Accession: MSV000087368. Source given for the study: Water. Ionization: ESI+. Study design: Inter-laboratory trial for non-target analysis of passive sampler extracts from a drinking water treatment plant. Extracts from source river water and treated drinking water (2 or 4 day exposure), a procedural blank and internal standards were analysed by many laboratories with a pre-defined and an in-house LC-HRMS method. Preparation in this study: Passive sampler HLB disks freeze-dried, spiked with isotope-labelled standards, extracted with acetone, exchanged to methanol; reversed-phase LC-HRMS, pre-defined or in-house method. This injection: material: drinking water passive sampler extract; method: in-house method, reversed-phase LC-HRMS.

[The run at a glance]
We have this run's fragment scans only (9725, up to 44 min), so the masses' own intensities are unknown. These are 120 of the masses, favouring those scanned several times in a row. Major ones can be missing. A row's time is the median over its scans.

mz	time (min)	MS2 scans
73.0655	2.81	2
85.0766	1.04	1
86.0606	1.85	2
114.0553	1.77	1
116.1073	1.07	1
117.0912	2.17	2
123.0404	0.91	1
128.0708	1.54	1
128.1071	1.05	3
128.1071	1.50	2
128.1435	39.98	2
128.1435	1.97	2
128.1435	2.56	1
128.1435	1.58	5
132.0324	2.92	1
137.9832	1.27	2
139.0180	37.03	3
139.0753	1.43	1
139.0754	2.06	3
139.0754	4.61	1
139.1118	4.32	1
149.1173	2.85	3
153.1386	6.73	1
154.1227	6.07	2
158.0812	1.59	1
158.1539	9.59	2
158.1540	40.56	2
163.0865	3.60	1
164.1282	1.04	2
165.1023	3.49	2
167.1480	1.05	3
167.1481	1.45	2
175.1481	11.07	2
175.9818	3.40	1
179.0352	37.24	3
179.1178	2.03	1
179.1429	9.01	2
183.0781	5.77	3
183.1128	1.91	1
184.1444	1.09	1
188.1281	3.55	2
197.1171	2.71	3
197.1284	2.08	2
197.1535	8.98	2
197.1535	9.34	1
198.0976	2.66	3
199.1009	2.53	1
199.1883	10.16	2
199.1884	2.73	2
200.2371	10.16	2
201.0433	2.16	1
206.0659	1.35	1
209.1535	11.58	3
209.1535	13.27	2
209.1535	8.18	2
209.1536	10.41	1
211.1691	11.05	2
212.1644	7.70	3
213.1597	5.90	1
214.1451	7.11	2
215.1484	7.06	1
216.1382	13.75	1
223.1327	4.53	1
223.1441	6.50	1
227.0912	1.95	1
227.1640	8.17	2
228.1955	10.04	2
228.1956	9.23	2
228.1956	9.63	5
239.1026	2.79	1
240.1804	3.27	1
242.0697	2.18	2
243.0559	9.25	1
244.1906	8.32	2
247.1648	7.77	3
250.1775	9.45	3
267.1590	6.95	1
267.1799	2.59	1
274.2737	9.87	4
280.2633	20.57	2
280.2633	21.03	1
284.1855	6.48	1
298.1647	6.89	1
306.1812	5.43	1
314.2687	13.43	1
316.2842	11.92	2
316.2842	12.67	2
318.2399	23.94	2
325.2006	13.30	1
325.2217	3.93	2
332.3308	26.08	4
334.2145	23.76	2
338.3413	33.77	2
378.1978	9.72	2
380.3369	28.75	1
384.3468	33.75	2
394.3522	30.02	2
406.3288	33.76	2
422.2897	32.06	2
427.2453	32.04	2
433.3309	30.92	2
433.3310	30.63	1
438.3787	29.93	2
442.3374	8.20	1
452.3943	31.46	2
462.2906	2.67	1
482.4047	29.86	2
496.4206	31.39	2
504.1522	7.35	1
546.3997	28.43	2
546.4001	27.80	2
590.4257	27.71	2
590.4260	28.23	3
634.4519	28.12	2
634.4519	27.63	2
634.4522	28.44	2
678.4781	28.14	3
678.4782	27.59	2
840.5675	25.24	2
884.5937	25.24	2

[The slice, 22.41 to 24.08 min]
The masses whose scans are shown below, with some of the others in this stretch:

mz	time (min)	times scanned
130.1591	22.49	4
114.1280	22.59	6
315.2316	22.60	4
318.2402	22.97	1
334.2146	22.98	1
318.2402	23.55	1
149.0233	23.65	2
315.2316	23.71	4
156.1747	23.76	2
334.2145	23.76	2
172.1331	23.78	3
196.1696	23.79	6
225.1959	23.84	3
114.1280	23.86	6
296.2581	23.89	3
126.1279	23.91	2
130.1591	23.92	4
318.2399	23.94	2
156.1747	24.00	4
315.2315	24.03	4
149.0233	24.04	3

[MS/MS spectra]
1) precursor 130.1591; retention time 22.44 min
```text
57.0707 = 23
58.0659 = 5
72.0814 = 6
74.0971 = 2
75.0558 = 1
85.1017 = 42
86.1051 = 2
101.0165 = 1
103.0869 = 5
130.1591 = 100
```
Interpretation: The ion is C8H20N+.
Peak formulas, by exact mass: 130.1591 precursor; 85.1017 C6H13+; 74.0971 C4H12N+; 72.0814 C4H10N+; 58.0659 C3H8N+; 57.0707 C4H9+

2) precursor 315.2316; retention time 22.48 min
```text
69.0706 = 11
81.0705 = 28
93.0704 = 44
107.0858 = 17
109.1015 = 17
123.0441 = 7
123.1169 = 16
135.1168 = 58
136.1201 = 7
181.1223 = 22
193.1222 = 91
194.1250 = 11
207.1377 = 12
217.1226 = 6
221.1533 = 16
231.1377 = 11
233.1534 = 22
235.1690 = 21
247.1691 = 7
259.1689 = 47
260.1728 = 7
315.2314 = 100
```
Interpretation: Likely formula C21H30O2 ([M+H]+, ion C21H31O2+).
Peak formulas, by exact mass: 315.2314 precursor; 259.1689 C17H23O2+; 247.1691 C16H23O2+; 235.1690 C15H23O2+; 233.1534 C15H21O2+; 231.1377 C15H19O2+; 221.1533 C14H21O2+; 217.1226 C14H17O2+; 207.1377 C13H19O2+; 193.1222 C12H17O2+; 181.1223 C11H17O2+; 135.1168 C10H15+; 123.1169 C9H15+; 123.0441 C7H7O2+; 109.1015 C8H13+; 107.0858 C8H11+; 93.0704 C7H9+; 81.0705 C6H9+; 69.0706 C5H9+
Structure candidates for C21H30O2 [M+H]+, most likely first: delta9-Tetrahydrocannabinol, CCCCCc1cc(O)c2c(c1)OC(C)(C)C1CCC(C)=CC21, p=21%; Cannabidiol, C=C(C)C1CCC(C)=CC1c1c(O)cc(CCCCC)cc1O, p=19%; Isotetrahydrocannabinol, C=C(C)C1CCC2(C)CC1c1c(O)cc(CCCCC)cc1O2, p=4%; C=C(C)C1CCC=C(C)C1c1c(O)cc(CCCCC)cc1O, p=4%; CC=CC1CCC(C)=CC1c1c(O)cc(CCCCC)cc1O, p=4%; not listed, p=48%

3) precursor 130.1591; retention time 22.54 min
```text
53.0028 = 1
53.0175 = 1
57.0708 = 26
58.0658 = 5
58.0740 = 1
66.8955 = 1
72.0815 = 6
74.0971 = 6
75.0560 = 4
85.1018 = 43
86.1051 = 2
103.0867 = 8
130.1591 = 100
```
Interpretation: The ion is C8H20N+.
Peak formulas, by exact mass: 130.1591 precursor; 85.1018 C6H13+; 74.0971 C4H12N+; 72.0815 C4H10N+; 58.0658 C3H8N+; 57.0708 C4H9+

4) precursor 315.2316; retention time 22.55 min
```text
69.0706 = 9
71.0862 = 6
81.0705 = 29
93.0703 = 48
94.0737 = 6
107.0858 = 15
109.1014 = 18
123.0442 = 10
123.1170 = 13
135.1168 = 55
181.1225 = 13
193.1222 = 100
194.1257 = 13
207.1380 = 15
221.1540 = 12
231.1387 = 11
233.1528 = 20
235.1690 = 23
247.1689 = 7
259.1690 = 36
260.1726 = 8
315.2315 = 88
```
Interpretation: Likely formula C21H30O2 ([M+H]+, ion C21H31O2+).
Peak formulas, by exact mass: 315.2315 precursor; 259.1690 C17H23O2+; 247.1689 C16H23O2+; 235.1690 C15H23O2+; 233.1528 C15H21O2+; 231.1387 C15H19O2+; 221.1540 C14H21O2+; 207.1380 C13H19O2+; 193.1222 C12H17O2+; 181.1225 C11H17O2+; 135.1168 C10H15+; 123.1170 C9H15+; 123.0442 C7H7O2+; 109.1014 C8H13+; 107.0858 C8H11+; 93.0703 C7H9+; 81.0705 C6H9+; 71.0862 C5H11+; 69.0706 C5H9+
Structure candidates for C21H30O2 [M+H]+, most likely first: delta9-Tetrahydrocannabinol, CCCCCc1cc(O)c2c(c1)OC(C)(C)C1CCC(C)=CC21, p=21%; Cannabidiol, C=C(C)C1CCC(C)=CC1c1c(O)cc(CCCCC)cc1O, p=19%; Isotetrahydrocannabinol, C=C(C)C1CCC2(C)CC1c1c(O)cc(CCCCC)cc1O2, p=4%; C=C(C)C1CCC=C(C)C1c1c(O)cc(CCCCC)cc1O, p=4%; CC=CC1CCC(C)=CC1c1c(O)cc(CCCCC)cc1O, p=4%; not listed, p=48%

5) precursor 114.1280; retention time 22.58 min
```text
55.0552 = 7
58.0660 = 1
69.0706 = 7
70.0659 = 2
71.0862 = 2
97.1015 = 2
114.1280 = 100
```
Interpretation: Likely formula C7H15N ([M+H]+, ion C7H16N+).
Peak formulas, by exact mass: 114.1280 precursor; 97.1015 C7H13+; 71.0862 C5H11+; 70.0659 C4H8N+; 69.0706 C5H9+; 58.0660 C3H8N+; 55.0552 C4H7+
Structure candidates for C7H15N [M+H]+, most likely first: Azocane, C1CCCNCCC1, p=10%; 2,6-Dimethylpiperidine, CC1CCCC(C)N1, p=4%; hept-6-en-1-amine, C=CCCCCCN, p=3%; N-ethenyl-3-methylbutan-1-amine, C=CNCCC(C)C, p=3%; not listed, p=80%

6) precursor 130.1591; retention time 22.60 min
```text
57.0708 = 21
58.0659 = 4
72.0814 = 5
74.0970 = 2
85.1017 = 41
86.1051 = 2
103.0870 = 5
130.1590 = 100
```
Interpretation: The ion is C8H20N+. Class: Organonitrogen compounds.
Peak formulas, by exact mass: 130.1590 precursor; 85.1017 C6H13+; 74.0970 C4H12N+; 72.0814 C4H10N+; 58.0659 C3H8N+; 57.0708 C4H9+

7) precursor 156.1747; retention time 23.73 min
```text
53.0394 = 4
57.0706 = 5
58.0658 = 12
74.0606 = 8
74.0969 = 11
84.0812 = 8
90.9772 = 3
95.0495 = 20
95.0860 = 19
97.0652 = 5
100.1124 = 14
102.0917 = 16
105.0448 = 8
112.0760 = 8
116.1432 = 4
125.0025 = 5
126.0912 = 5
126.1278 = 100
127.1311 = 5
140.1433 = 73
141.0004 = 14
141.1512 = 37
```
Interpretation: The ion is C10H22N+.
Peak formulas, by exact mass: 140.1433 C9H18N+; 126.1278 C8H16N+; 100.1124 C6H14N+; 84.0812 C5H10N+; 74.0969 C4H12N+; 58.0658 C3H8N+; 57.0706 C4H9+; 53.0394 C4H5+

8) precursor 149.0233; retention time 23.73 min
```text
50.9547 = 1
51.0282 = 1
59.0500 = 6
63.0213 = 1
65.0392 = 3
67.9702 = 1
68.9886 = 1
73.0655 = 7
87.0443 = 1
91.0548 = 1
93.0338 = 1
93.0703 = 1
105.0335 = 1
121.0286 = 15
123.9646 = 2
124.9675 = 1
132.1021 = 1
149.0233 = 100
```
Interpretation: The ion is C8H5O3+.
Peak formulas, by exact mass: 149.0233 precursor; 121.0286 C7H5O2+; 105.0335 C7H5O+; 93.0338 C6H5O+; 65.0392 C5H5+

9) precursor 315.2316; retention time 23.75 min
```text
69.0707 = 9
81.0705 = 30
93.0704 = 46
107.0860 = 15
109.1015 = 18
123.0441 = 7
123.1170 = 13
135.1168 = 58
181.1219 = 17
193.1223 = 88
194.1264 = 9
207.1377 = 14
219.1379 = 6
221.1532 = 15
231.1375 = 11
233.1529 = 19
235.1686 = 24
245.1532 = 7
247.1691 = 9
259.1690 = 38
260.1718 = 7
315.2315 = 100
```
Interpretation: Likely formula C21H30O2 ([M+H]+, ion C21H31O2+).
Peak formulas, by exact mass: 315.2315 precursor; 259.1690 C17H23O2+; 247.1691 C16H23O2+; 245.1532 C16H21O2+; 235.1686 C15H23O2+; 233.1529 C15H21O2+; 231.1375 C15H19O2+; 221.1532 C14H21O2+; 219.1379 C14H19O2+; 207.1377 C13H19O2+; 193.1223 C12H17O2+; 181.1219 C11H17O2+; 135.1168 C10H15+; 123.1170 C9H15+; 123.0441 C7H7O2+; 109.1015 C8H13+; 107.0860 C8H11+; 93.0704 C7H9+; 81.0705 C6H9+; 69.0707 C5H9+
Structure candidates for C21H30O2 [M+H]+, most likely first: delta9-Tetrahydrocannabinol, CCCCCc1cc(O)c2c(c1)OC(C)(C)C1CCC(C)=CC21, p=21%; Cannabidiol, C=C(C)C1CCC(C)=CC1c1c(O)cc(CCCCC)cc1O, p=19%; Isotetrahydrocannabinol, C=C(C)C1CCC2(C)CC1c1c(O)cc(CCCCC)cc1O2, p=4%; C=C(C)C1CCC=C(C)C1c1c(O)cc(CCCCC)cc1O, p=4%; CC=CC1CCC(C)=CC1c1c(O)cc(CCCCC)cc1O, p=4%; not listed, p=48%

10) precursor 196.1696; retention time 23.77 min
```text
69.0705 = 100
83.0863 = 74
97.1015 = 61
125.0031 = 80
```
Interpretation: The ion is C12H22NO+.
Peak formulas, by exact mass: 97.1015 C7H13+; 83.0863 C6H11+; 69.0705 C5H9+

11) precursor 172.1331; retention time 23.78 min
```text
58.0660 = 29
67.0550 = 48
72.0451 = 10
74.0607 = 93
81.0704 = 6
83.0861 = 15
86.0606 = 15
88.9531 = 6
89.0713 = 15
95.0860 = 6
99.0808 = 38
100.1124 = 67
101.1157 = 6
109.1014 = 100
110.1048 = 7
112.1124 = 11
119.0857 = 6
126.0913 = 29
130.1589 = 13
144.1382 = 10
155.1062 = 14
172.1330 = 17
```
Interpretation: The ion is C9H18NO2+.
Peak formulas, by exact mass: 172.1330 precursor; 155.1062 C9H15O2+; 119.0857 C9H11+; 109.1014 C8H13+; 99.0808 C6H11O+; 95.0860 C7H11+; 83.0861 C6H11+; 81.0704 C6H9+; 67.0550 C5H7+

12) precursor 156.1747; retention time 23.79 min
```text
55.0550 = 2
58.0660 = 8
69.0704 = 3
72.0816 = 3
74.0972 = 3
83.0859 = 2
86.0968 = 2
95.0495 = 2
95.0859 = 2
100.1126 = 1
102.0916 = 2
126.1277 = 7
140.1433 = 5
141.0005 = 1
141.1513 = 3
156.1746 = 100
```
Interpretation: The ion is C10H22N+.
Peak formulas, by exact mass: 156.1746 precursor; 140.1433 C9H18N+; 126.1277 C8H16N+; 100.1126 C6H14N+; 86.0968 C5H12N+; 83.0859 C6H11+; 74.0972 C4H12N+; 72.0816 C4H10N+; 69.0704 C5H9+; 58.0660 C3H8N+; 55.0550 C4H7+
Structure candidates for C10H22N [M]+, most likely first: 1,1,4,4-tetramethylazepan-1-ium, CC1(C)CCC[N+](C)(C)CC1, p=10%; 1,1,2,2,3,3-hexamethylpyrrolidin-1-ium, CC1(C)CC[N+](C)(C)C1(C)C, p=4%; not listed, p=86%

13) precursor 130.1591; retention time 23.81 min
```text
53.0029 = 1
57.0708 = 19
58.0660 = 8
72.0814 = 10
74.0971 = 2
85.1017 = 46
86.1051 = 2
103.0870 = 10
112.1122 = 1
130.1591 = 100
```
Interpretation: The ion is C8H20N+.
Peak formulas, by exact mass: 130.1591 precursor; 85.1017 C6H13+; 74.0971 C4H12N+; 72.0814 C4H10N+; 58.0660 C3H8N+; 57.0708 C4H9+

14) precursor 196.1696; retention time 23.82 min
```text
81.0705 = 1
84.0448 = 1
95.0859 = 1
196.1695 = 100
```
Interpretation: The ion is C12H22NO+.
Peak formulas, by exact mass: 196.1695 precursor; 95.0859 C7H11+; 84.0448 C4H6NO+; 81.0705 C6H9+

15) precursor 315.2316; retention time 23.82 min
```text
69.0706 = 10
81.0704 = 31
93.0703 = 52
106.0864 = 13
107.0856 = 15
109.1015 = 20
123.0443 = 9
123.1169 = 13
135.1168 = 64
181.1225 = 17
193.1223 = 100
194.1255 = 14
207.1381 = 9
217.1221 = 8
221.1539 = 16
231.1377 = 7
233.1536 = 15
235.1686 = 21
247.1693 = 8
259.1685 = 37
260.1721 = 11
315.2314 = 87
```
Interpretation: Likely formula C21H30O2 ([M+H]+, ion C21H31O2+).
Peak formulas, by exact mass: 315.2314 precursor; 259.1685 C17H23O2+; 247.1693 C16H23O2+; 235.1686 C15H23O2+; 233.1536 C15H21O2+; 231.1377 C15H19O2+; 221.1539 C14H21O2+; 217.1221 C14H17O2+; 207.1381 C13H19O2+; 193.1223 C12H17O2+; 181.1225 C11H17O2+; 135.1168 C10H15+; 123.1169 C9H15+; 123.0443 C7H7O2+; 109.1015 C8H13+; 107.0856 C8H11+; 93.0703 C7H9+; 81.0704 C6H9+; 69.0706 C5H9+
Structure candidates for C21H30O2 [M+H]+, most likely first: delta9-Tetrahydrocannabinol, CCCCCc1cc(O)c2c(c1)OC(C)(C)C1CCC(C)=CC21, p=21%; Cannabidiol, C=C(C)C1CCC(C)=CC1c1c(O)cc(CCCCC)cc1O, p=19%; Isotetrahydrocannabinol, C=C(C)C1CCC2(C)CC1c1c(O)cc(CCCCC)cc1O2, p=4%; C=C(C)C1CCC=C(C)C1c1c(O)cc(CCCCC)cc1O, p=4%; CC=CC1CCC(C)=CC1c1c(O)cc(CCCCC)cc1O, p=4%; not listed, p=48%

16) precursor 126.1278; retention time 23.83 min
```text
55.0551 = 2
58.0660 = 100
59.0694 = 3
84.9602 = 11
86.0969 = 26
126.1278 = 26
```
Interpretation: The ion is C8H16N+. May be an in-source fragment.
Peak formulas, by exact mass: 126.1278 precursor; 86.0969 C5H12N+; 58.0660 C3H8N+

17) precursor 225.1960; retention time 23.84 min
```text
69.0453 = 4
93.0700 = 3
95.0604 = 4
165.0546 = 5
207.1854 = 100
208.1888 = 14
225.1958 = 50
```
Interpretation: Likely formula C13H24N2O ([M+H]+, ion C13H25N2O+).
Peak formulas, by exact mass: 225.1958 precursor; 207.1854 C13H23N2+; 95.0604 C5H7N2+; 69.0453 C3H5N2+
Structure candidates for C13H24N2O [M+H]+, most likely first: 1-(1H-imidazol-2-yl)decan-1-ol, CCCCCCCCCC(O)c1ncc[nH]1, p=36%; 1-(1H-imidazol-2-yl)decan-2-ol, CCCCCCCCC(O)Cc1ncc[nH]1, p=12%; CCCCCCCCCC(O)c1cnc[nH]1 (in silico), p=4%; not listed, p=48%

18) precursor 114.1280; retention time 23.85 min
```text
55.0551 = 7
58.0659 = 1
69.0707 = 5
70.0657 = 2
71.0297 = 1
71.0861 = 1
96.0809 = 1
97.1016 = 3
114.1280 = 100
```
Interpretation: Likely formula C7H15N ([M+H]+, ion C7H16N+).
Peak formulas, by exact mass: 114.1280 precursor; 97.1016 C7H13+; 71.0861 C5H11+; 70.0657 C4H8N+; 69.0707 C5H9+; 58.0659 C3H8N+; 55.0551 C4H7+
Structure candidates for C7H15N [M+H]+, most likely first: Azocane, C1CCCNCCC1, p=10%; 2,6-Dimethylpiperidine, CC1CCCC(C)N1, p=4%; hept-6-en-1-amine, C=CCCCCCN, p=3%; N-ethenyl-3-methylbutan-1-amine, C=CNCCC(C)C, p=3%; not listed, p=80%

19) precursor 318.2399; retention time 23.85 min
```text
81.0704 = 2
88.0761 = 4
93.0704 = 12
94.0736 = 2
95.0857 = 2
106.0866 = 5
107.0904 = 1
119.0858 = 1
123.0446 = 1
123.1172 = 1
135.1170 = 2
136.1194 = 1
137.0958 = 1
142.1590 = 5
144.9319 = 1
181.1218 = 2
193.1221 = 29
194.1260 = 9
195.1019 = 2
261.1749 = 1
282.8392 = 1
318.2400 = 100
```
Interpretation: The ion is C18H33NNaO2+. This ion alone may not settle the call.
Peak formulas, by exact mass: 318.2400 precursor; 193.1221 C12H17O2+; 181.1218 C11H17O2+; 142.1590 C9H20N+; 137.0958 C9H13O+; 135.1170 C10H15+; 119.0858 C9H11+; 106.0866 C4H12NO2+; 95.0857 C7H11+; 93.0704 C7H9+; 88.0761 C4H10NO+; 81.0704 C6H9+

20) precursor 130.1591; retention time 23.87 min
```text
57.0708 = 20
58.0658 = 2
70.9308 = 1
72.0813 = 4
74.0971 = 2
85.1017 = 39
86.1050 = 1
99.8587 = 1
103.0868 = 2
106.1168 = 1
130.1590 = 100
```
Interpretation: The ion is C8H20N+.
Peak formulas, by exact mass: 130.1590 precursor; 85.1017 C6H13+; 74.0971 C4H12N+; 72.0813 C4H10N+; 58.0658 C3H8N+; 57.0708 C4H9+

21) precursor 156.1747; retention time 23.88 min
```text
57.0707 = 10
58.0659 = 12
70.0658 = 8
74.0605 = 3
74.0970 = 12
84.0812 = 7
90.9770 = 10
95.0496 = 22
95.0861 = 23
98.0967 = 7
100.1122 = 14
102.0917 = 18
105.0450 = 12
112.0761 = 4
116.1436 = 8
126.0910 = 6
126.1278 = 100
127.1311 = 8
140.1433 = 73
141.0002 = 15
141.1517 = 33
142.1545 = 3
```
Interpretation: The ion is C10H22N+.
Peak formulas, by exact mass: 140.1433 C9H18N+; 126.1278 C8H16N+; 116.1436 C7H18N+; 100.1122 C6H14N+; 98.0967 C6H12N+; 84.0812 C5H10N+; 74.0970 C4H12N+; 70.0658 C4H8N+; 58.0659 C3H8N+; 57.0707 C4H9+

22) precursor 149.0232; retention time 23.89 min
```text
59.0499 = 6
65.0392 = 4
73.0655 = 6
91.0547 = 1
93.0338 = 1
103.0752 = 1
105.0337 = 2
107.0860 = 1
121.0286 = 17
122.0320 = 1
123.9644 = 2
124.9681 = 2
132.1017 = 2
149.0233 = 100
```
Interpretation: The ion is C8H5O3+.
Peak formulas, by exact mass: 149.0233 precursor; 121.0286 C7H5O2+; 105.0337 C7H5O+; 93.0338 C6H5O+; 65.0392 C5H5+

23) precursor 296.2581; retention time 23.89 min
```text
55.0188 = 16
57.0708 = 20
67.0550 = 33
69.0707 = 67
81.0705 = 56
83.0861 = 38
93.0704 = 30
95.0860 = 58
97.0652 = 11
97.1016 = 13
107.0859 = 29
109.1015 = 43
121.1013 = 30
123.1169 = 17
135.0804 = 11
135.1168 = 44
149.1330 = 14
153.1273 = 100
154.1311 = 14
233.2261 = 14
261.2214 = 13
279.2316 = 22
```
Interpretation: The ion is C18H34NO2+.
Peak formulas, by exact mass: 279.2316 C18H31O2+; 261.2214 C18H29O+; 233.2261 C17H29+; 153.1273 C10H17O+; 149.1330 C11H17+; 135.1168 C10H15+; 135.0804 C9H11O+; 123.1169 C9H15+; 121.1013 C9H13+; 109.1015 C8H13+; 107.0859 C8H11+; 97.1016 C7H13+; 97.0652 C6H9O+; 95.0860 C7H11+; 93.0704 C7H9+; 83.0861 C6H11+; 81.0705 C6H9+; 69.0707 C5H9+; 67.0550 C5H7+; 57.0708 C4H9+; 55.0188 C3H3O+

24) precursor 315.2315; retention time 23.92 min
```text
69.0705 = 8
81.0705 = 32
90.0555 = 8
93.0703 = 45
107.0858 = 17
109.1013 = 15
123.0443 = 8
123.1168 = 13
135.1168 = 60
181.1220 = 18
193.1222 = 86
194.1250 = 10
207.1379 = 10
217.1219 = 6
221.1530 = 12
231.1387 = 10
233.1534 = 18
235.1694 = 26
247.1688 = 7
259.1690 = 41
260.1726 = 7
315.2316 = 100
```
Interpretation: Likely formula C21H30O2 ([M+H]+, ion C21H31O2+).
Peak formulas, by exact mass: 315.2316 precursor; 259.1690 C17H23O2+; 247.1688 C16H23O2+; 235.1694 C15H23O2+; 233.1534 C15H21O2+; 231.1387 C15H19O2+; 221.1530 C14H21O2+; 217.1219 C14H17O2+; 207.1379 C13H19O2+; 193.1222 C12H17O2+; 181.1220 C11H17O2+; 135.1168 C10H15+; 123.1168 C9H15+; 123.0443 C7H7O2+; 109.1013 C8H13+; 107.0858 C8H11+; 93.0703 C7H9+; 81.0705 C6H9+; 69.0705 C5H9+
Structure candidates for C21H30O2 [M+H]+, most likely first: delta9-Tetrahydrocannabinol, CCCCCc1cc(O)c2c(c1)OC(C)(C)C1CCC(C)=CC21, p=21%; Cannabidiol, C=C(C)C1CCC(C)=CC1c1c(O)cc(CCCCC)cc1O, p=19%; Isotetrahydrocannabinol, C=C(C)C1CCC2(C)CC1c1c(O)cc(CCCCC)cc1O2, p=4%; C=C(C)C1CCC=C(C)C1c1c(O)cc(CCCCC)cc1O, p=4%; CC=CC1CCC(C)=CC1c1c(O)cc(CCCCC)cc1O, p=4%; not listed, p=48%

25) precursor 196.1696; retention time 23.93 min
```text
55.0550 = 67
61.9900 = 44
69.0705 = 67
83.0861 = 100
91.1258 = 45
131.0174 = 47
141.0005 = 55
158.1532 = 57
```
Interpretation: The ion is C12H22NO+.
Peak formulas, by exact mass: 158.1532 C9H20NO+; 83.0861 C6H11+; 69.0705 C5H9+; 55.0550 C4H7+

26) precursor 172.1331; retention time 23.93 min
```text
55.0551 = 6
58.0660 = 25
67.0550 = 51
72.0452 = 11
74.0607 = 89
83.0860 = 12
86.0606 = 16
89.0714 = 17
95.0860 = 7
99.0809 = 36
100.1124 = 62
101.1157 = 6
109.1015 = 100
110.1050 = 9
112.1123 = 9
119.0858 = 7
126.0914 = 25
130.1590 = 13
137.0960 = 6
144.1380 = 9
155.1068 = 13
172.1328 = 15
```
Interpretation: The ion is C9H18NO2+.
Peak formulas, by exact mass: 172.1328 precursor; 155.1068 C9H15O2+; 137.0960 C9H13O+; 119.0858 C9H11+; 109.1015 C8H13+; 99.0809 C6H11O+; 95.0860 C7H11+; 83.0860 C6H11+; 67.0550 C5H7+; 55.0551 C4H7+

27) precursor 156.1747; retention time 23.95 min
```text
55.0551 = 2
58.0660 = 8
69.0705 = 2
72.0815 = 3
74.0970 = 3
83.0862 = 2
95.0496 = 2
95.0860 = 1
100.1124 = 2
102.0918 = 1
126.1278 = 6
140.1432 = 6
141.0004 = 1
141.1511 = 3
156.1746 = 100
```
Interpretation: The ion is C10H22N+.
Peak formulas, by exact mass: 156.1746 precursor; 140.1432 C9H18N+; 126.1278 C8H16N+; 100.1124 C6H14N+; 83.0862 C6H11+; 74.0970 C4H12N+; 72.0815 C4H10N+; 69.0705 C5H9+; 58.0660 C3H8N+; 55.0551 C4H7+
Structure candidates for C10H22N [M]+, most likely first: 1,1,4,4-tetramethylazepan-1-ium, CC1(C)CCC[N+](C)(C)CC1, p=10%; 1,1,2,2,3,3-hexamethylpyrrolidin-1-ium, CC1(C)CC[N+](C)(C)C1(C)C, p=4%; not listed, p=86%

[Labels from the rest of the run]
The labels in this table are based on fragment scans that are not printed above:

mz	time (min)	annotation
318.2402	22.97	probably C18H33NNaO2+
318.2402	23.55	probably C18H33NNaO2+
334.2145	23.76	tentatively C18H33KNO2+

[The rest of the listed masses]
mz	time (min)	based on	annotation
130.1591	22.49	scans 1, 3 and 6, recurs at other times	C8H20N+ (perhaps background, or a peak's tail)
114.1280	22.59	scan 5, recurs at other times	probably C7H15N [M+H]+ (perhaps background, or a peak's tail)
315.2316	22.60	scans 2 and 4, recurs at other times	probably C21H30O2 [M+H]+ (perhaps background, or a peak's tail)
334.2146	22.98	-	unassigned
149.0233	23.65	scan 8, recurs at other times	C8H5O3+ (perhaps background, or a peak's tail)
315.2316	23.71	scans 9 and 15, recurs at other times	probably C21H30O2 [M+H]+ (perhaps background, or a peak's tail)
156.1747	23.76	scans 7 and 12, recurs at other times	C10H22N+ (perhaps background, or a peak's tail)
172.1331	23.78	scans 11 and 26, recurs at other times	C9H18NO2+ (perhaps background, or a peak's tail)
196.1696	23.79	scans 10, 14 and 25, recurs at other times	C12H22NO+ (perhaps background, or a peak's tail)
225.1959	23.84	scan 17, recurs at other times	probably C13H24N2O [M+H]+ (perhaps background, or a peak's tail)
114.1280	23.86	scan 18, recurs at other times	probably C7H15N [M+H]+ (perhaps background, or a peak's tail)
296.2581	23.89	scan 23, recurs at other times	C18H34NO2+ (perhaps background, or a peak's tail)
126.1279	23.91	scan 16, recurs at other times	probably C8H16N+ (perhaps background, or a peak's tail)
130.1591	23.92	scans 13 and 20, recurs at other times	C8H20N+ (perhaps background, or a peak's tail)
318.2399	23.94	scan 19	probably C18H33NNaO2+
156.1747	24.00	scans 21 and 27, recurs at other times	C10H22N+ (perhaps background, or a peak's tail)
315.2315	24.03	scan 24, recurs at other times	probably C21H30O2 [M+H]+ (perhaps background, or a peak's tail)
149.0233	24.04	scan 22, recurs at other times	C8H5O3+ (perhaps background, or a peak's tail)